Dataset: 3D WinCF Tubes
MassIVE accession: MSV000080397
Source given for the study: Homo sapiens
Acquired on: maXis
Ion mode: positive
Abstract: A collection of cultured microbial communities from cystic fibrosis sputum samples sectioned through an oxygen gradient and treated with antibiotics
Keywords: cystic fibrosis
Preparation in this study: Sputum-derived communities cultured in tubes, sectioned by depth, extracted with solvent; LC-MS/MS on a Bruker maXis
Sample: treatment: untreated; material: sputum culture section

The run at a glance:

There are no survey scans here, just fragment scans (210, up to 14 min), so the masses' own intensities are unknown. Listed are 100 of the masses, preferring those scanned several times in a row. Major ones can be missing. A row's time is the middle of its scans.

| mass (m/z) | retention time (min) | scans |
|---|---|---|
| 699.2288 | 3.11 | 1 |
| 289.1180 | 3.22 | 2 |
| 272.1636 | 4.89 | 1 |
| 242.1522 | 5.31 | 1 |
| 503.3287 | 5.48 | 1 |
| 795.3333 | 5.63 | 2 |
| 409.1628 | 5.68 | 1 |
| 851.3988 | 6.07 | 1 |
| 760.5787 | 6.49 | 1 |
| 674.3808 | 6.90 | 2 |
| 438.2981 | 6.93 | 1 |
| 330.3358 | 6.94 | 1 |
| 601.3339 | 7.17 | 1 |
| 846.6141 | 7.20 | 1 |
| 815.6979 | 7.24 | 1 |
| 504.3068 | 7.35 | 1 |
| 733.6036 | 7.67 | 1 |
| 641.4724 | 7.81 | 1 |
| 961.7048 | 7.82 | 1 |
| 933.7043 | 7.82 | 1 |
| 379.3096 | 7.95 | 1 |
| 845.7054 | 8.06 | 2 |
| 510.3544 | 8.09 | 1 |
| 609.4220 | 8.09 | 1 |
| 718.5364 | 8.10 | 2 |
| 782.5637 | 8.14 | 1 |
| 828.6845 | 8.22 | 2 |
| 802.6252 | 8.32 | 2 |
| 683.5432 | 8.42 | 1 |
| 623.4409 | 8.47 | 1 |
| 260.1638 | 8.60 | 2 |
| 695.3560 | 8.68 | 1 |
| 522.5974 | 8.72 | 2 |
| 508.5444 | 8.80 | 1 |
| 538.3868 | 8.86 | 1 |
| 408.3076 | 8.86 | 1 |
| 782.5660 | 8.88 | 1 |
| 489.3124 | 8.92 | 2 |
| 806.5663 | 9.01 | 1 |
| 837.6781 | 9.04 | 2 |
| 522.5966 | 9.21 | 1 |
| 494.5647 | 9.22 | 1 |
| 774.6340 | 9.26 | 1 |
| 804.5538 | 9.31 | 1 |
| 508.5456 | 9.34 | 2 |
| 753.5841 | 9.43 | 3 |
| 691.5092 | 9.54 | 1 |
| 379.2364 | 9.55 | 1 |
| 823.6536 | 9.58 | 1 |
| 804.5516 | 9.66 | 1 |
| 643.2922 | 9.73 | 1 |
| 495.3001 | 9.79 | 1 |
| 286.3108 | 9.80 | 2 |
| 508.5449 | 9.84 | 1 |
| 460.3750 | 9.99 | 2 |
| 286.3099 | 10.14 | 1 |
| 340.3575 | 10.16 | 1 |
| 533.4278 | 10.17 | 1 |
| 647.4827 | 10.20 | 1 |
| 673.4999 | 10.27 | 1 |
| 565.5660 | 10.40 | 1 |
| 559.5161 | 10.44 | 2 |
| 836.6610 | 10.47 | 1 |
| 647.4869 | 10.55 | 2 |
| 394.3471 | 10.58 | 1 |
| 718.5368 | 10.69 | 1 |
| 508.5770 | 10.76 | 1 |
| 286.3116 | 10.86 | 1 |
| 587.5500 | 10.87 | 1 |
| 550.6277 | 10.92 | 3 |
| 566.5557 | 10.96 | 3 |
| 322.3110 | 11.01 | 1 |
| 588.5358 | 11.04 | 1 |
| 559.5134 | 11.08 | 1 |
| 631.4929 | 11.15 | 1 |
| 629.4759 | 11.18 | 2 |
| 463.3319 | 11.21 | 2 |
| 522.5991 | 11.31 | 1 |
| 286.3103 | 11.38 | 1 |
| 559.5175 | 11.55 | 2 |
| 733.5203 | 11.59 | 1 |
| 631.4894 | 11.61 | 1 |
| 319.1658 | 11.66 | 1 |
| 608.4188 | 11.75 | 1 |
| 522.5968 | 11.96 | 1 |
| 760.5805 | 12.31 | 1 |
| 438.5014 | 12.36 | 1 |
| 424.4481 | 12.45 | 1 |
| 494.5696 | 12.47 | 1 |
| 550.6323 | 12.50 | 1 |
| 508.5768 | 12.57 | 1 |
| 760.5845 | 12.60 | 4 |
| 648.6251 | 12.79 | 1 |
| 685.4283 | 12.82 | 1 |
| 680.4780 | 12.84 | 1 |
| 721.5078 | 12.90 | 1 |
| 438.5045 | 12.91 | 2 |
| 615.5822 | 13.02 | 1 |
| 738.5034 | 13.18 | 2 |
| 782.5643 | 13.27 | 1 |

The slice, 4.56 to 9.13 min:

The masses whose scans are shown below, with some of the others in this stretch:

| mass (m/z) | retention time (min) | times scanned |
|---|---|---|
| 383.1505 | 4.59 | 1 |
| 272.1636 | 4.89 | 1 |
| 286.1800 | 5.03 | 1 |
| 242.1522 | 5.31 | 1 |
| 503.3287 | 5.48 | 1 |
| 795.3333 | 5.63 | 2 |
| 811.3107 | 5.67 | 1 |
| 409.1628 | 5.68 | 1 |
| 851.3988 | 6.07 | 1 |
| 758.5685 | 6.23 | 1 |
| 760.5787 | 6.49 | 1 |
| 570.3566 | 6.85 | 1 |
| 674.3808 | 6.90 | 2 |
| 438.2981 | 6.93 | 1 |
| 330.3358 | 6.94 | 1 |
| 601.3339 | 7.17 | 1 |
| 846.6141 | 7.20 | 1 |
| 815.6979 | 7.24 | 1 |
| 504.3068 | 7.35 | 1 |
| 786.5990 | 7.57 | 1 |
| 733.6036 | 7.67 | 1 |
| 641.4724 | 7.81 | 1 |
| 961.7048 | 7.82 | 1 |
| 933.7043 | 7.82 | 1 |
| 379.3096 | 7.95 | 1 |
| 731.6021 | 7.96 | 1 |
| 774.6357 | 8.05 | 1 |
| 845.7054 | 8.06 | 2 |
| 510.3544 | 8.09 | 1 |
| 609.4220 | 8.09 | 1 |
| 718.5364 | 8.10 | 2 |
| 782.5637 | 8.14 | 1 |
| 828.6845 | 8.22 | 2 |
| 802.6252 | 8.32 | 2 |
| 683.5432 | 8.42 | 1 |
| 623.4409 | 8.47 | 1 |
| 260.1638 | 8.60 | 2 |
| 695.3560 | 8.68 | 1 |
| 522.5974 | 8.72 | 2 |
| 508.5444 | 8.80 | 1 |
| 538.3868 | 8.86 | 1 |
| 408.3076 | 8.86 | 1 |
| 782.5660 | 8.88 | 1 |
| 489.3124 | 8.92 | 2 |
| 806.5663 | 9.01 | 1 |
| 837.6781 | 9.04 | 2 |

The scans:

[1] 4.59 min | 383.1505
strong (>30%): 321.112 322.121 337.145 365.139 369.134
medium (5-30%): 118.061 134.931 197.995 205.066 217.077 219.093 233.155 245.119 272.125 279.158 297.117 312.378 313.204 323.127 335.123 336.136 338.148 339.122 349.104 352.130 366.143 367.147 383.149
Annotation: Precursor ion composition C22H23O6+; no structure assigned.
Annotated peaks: 383.149 C22H23O6+ (precursor); 369.134 C21H21O6+; 365.139 C22H21O5+; 349.104 C21H17O5+; 339.122 C20H19O5+; 337.145 C21H21O4+; 321.112 C20H17O4+; 245.119 C15H17O3+

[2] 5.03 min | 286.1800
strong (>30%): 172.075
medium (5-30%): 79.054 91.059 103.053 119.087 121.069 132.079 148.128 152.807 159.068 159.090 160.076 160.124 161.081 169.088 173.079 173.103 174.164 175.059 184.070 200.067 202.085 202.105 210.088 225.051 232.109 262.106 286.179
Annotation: Likely formula C18H23NO2 ([M+H]+, ion C18H24NO2+). (p = 0.91). Class: Quinolines and derivatives.
Annotated peaks: 286.179 C18H24NO2+ (precursor); 202.085 C12H12NO2+; 172.075 C11H10NO+; 160.076 C10H10NO+; 132.079 C9H10N+; 119.087 C9H11+; 103.053 C8H7+; 79.054 C6H7+
Possible structures for C18H23NO2 [M+H]+ (probability): 10% CC(=O)CCCCCCCc1cc(=O)c2ccccc2[nH]1; 90% something else

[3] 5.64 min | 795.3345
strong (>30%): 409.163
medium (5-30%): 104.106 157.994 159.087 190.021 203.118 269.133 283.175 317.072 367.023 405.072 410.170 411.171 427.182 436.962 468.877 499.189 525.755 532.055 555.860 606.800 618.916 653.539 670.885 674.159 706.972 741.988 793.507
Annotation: Tentative composition C44H52NaO12+. This ion alone may not settle the call.

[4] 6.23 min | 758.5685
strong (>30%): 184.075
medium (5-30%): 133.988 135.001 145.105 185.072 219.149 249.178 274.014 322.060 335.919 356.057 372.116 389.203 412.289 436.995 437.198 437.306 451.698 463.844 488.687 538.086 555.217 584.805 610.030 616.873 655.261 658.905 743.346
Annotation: Level 3: PC 34:2 | C42H80NO8P | [M+H]+.
Annotated peaks: 184.075 C12H10NO+

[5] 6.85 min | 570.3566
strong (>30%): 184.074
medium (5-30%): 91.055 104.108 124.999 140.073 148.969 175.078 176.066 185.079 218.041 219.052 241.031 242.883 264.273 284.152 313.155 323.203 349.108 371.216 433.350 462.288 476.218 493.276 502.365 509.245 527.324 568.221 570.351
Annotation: LPC 22:5, C30H52NO7P, [M+H]+; lysophosphatidylcholine by its class-specific fragments.
Annotated peaks: 570.351 C30H53NO7P+ (precursor); 371.216 C16H36O7P+; 313.155 C16H26O4P+; 218.041 C4H13NO7P+; 124.999 C2H6O4P+; 104.108 C5H14NO+; 91.055 C7H7+

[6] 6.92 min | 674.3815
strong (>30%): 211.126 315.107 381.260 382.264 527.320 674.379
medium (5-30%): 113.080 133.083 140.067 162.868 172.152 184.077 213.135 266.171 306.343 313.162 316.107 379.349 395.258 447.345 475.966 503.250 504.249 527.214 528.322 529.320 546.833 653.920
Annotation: Tentative composition C32H58NaO13+. What was isolated is the M+1 isotope of that ion. (p = 0.51)

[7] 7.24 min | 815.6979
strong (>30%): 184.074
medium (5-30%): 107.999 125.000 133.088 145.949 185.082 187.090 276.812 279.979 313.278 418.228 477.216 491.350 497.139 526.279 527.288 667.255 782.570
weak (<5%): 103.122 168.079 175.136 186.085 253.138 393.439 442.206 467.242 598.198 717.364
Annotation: Level 3: SM 42:1;O2 | C47H95N2O6P | [M+H]+. Only the total of carbons and double bonds is known.
Annotated peaks: 491.350 C26H52O6P+; 125.000 C2H6O4P+; 103.122 C5H15N2+

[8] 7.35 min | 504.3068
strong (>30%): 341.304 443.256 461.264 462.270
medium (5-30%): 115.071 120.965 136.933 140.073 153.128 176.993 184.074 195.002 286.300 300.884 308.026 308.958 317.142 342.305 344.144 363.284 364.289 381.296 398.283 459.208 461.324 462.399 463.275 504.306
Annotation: The ion is C23H48NNaO7P+. (p = 1.00).
Annotated peaks: 504.306 C23H48NNaO7P+ (precursor); 461.264 C21H43NaO7P+; 443.256 C21H41NaO6P+; 381.296 C21H42NaO4+; 363.284 C21H40NaO3+; 341.304 C21H41O3+; 195.002 C3H9NaO6P+; 153.128 C10H17O+

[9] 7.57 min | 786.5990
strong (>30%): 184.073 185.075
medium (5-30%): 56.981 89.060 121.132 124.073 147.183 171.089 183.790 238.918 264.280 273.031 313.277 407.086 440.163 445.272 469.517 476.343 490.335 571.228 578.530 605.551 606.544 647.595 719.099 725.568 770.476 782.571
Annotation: phosphatidylcholine; PC 36:2; C44H84NO8P; [M+H]+.
Annotated peaks: 647.595 C42H79O4+; 606.544 C38H72NO4+; 605.551 C39H73O4+; 578.530 C33H73NO4P+; 445.272 C23H42O6P+; 184.073 C5H15NO4P+

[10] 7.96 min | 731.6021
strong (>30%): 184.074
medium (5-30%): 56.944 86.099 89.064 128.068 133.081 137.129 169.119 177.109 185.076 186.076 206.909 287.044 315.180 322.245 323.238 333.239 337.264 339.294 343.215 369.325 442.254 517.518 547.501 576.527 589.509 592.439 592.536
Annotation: [M+H]+ of SM 36:1;O2, C41H83N2O6P (rule-based lipid annotation). Sum composition; the individual chains are not resolved.
Annotated peaks: 592.536 C34H75NO4P+; 323.238 C23H31O+

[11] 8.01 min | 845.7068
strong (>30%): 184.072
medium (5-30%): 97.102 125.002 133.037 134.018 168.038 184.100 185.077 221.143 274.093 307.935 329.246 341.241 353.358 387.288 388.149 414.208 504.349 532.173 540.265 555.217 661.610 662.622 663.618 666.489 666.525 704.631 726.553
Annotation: A weak lead: PC O-40:2, C48H94NO7P, [M+NH4]+. (p = 0.57).
Annotated peaks: 329.246 C22H33O2+; 184.072 C5H15NO4P+; 97.102 C7H13+

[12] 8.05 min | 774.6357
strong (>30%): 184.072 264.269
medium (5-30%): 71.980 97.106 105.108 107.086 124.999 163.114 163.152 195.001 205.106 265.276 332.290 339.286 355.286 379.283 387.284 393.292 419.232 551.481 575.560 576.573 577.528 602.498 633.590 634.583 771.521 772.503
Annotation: Level 3: PC O-36:1 | C44H88NO7P | [M+H]+. Sum composition; the individual chains are not resolved.
Annotated peaks: 634.583 C37H81NO4P+; 633.590 C38H82O4P+; 379.283 C23H39O4+; 339.286 C21H39O3+; 264.269 C18H34N+; 184.072 C5H15NO4P+; 124.999 C2H6O4P+; 107.086 C8H11+

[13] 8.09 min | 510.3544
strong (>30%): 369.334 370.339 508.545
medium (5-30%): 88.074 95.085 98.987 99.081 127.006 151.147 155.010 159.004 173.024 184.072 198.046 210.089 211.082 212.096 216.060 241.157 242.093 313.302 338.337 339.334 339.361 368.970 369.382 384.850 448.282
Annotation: Tentative composition C25H53NO7P+. (p = 0.81). Class: Glycerophospholipids.
Annotated peaks: 448.282 C22H43NO6P+; 369.334 C23H45O3+; 339.361 C23H47O+; 242.093 C11H17NO3P+; 184.072 C5H15NO4P+; 159.004 C2H8O6P+; 155.010 C3H8O5P+; 151.147 C11H19+; 99.081 C6H11O+; 95.085 C7H11+; 88.074 C4H10NO+

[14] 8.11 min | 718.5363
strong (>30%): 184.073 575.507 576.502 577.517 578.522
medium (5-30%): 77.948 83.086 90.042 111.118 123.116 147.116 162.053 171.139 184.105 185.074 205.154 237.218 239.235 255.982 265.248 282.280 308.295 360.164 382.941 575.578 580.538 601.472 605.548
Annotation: The ion is C39H77NO8P+. (p = 0.98).
Annotated peaks: 601.472 C38H66O3P+; 577.517 C37H69O4+; 308.295 C20H38NO+; 282.280 C18H36NO+; 239.235 C16H31O+; 237.218 C16H29O+; 184.073 C5H15NO4P+; 171.139 C10H19O2+; 147.116 C11H15+; 123.116 C9H15+; 111.118 C8H15+; 83.086 C6H11+

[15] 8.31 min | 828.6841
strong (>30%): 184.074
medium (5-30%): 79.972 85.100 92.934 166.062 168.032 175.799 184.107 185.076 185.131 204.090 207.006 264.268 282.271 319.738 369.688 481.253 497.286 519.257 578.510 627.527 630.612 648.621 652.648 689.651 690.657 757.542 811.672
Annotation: [M+H]+ of PC O-40:2, C48H94NO7P (rule-based lipid annotation). Sum composition; the individual chains are not resolved.
Annotated peaks: 689.651 C42H90O4P+; 578.510 C36H68NO4+; 264.268 C18H34N+; 185.131 C14H17+; 184.107 C6H19NO3P+; 166.062 C5H13NO3P+; 85.100 C6H13+

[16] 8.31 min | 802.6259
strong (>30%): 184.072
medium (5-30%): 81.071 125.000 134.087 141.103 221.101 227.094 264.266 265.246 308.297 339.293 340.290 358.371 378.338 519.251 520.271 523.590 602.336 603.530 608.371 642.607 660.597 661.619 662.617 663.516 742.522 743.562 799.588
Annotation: Tentative composition C45H89NO8P+. (p = 0.57).
Annotated peaks: 743.562 C42H80O8P+; 662.617 C39H85NO4P+; 661.619 C40H86O4P+; 603.530 C39H71O4+; 378.338 C24H44NO2+; 264.266 C18H34N+; 184.072 C5H15NO4P+; 125.000 C2H6O4P+; 81.071 C6H9+

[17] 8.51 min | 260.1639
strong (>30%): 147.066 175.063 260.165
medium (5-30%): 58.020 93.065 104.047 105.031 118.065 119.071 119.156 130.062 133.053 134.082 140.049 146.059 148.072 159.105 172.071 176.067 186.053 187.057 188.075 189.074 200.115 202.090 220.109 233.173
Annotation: Likely formula C16H21NO2 ([M+H]+, ion C16H22NO2+).

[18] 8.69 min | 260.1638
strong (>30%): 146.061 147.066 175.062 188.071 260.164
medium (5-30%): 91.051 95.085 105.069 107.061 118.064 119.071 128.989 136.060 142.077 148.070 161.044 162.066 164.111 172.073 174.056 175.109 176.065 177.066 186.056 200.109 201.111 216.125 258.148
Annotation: Likely formula C16H21NO2 ([M+H]+, ion C16H22NO2+). (p = 0.98).
Annotated peaks: 260.164 C16H22NO2+ (precursor); 188.071 C11H10NO2+; 174.056 C10H8NO2+; 146.061 C9H8NO+; 118.064 C8H8N+; 105.069 C8H9+; 95.085 C7H11+
Possible structures for C16H21NO2 [M+H]+ (probability): 21% 2-heptyl-3-hydroxy-4(1H)-Quinolone, CCCCCCCc1nc2ccccc2c(O)c1O; 79% something else

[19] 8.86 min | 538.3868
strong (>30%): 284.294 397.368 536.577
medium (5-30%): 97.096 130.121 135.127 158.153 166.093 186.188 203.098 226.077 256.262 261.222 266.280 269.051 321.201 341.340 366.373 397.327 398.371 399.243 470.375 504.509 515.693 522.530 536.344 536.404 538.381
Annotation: [M+H]+ of LPE 22:0, C27H56NO7P (rule-based lipid annotation). The spectrum gives chain length, not branching or attachment site.
Annotated peaks: 538.381 C27H57NO7P+ (precursor); 397.368 C25H49O3+; 397.327 C24H45O4+; 366.373 C24H48NO+; 341.340 C22H45O2+; 284.294 C18H38NO+; 261.222 C18H29O+; 256.262 C16H34NO+; 158.153 C9H20NO+

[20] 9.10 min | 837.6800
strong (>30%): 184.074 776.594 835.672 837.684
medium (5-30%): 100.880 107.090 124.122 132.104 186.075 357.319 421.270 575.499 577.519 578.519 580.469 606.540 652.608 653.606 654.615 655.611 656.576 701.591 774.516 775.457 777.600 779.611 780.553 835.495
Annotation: Tentative composition C49H94N2O6P+. A better scan would help confirm this.

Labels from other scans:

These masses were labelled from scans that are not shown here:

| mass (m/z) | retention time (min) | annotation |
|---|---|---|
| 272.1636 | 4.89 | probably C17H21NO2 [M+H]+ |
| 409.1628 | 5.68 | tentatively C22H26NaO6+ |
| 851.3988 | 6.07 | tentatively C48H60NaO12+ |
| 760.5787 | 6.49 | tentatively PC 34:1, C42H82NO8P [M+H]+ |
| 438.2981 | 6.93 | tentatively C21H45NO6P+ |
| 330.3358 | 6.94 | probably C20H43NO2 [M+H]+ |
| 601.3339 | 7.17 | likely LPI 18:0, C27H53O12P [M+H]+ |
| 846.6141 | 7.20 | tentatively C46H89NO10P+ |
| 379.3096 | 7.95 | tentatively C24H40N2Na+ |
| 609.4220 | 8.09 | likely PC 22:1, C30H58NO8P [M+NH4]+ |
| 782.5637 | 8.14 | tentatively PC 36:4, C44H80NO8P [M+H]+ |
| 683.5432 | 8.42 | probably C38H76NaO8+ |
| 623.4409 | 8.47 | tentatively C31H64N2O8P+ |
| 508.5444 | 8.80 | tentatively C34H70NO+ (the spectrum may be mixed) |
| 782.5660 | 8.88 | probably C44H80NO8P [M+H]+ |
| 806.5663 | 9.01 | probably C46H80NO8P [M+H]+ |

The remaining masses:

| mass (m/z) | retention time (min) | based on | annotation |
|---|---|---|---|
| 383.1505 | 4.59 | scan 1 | C22H23O6+ |
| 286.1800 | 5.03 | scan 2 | probably C18H23NO2 [M+H]+ |
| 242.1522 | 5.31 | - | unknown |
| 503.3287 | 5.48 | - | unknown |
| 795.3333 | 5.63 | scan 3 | tentatively C44H52NaO12+ |
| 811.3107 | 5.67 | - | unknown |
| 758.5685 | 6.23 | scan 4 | PC 34:2, C42H80NO8P [M+H]+ |
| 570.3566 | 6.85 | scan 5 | LPC 22:5, C30H52NO7P [M+H]+ |
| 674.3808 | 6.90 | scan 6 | perhaps an isotope peak of C32H58NaO13+ |
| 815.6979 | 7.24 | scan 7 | SM 42:1;O2, C47H95N2O6P [M+H]+ |
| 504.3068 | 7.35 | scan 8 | C23H48NNaO7P+ |
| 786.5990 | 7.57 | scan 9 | PC 36:2, C44H84NO8P [M+H]+ |
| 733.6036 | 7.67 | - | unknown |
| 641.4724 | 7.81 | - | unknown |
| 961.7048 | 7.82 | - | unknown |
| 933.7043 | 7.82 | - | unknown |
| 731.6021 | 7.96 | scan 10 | SM 36:1;O2, C41H83N2O6P [M+H]+ |
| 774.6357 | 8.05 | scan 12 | PC O-36:1, C44H88NO7P [M+H]+ |
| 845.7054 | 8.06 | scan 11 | tentatively PC O-40:2, C48H94NO7P [M+NH4]+ |
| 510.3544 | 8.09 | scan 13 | tentatively C25H53NO7P+ |
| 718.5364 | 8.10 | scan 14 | C39H77NO8P+ |
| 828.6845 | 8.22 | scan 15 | PC O-40:2, C48H94NO7P [M+H]+ |
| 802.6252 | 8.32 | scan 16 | tentatively C45H89NO8P+ |
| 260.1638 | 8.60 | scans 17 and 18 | probably C16H21NO2 [M+H]+ |
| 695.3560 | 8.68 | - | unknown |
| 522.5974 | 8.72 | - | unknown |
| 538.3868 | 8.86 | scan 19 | LPE 22:0, C27H56NO7P [M+H]+ |
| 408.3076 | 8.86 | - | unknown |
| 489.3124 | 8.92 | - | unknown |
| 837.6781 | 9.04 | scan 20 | tentatively C49H94N2O6P+ |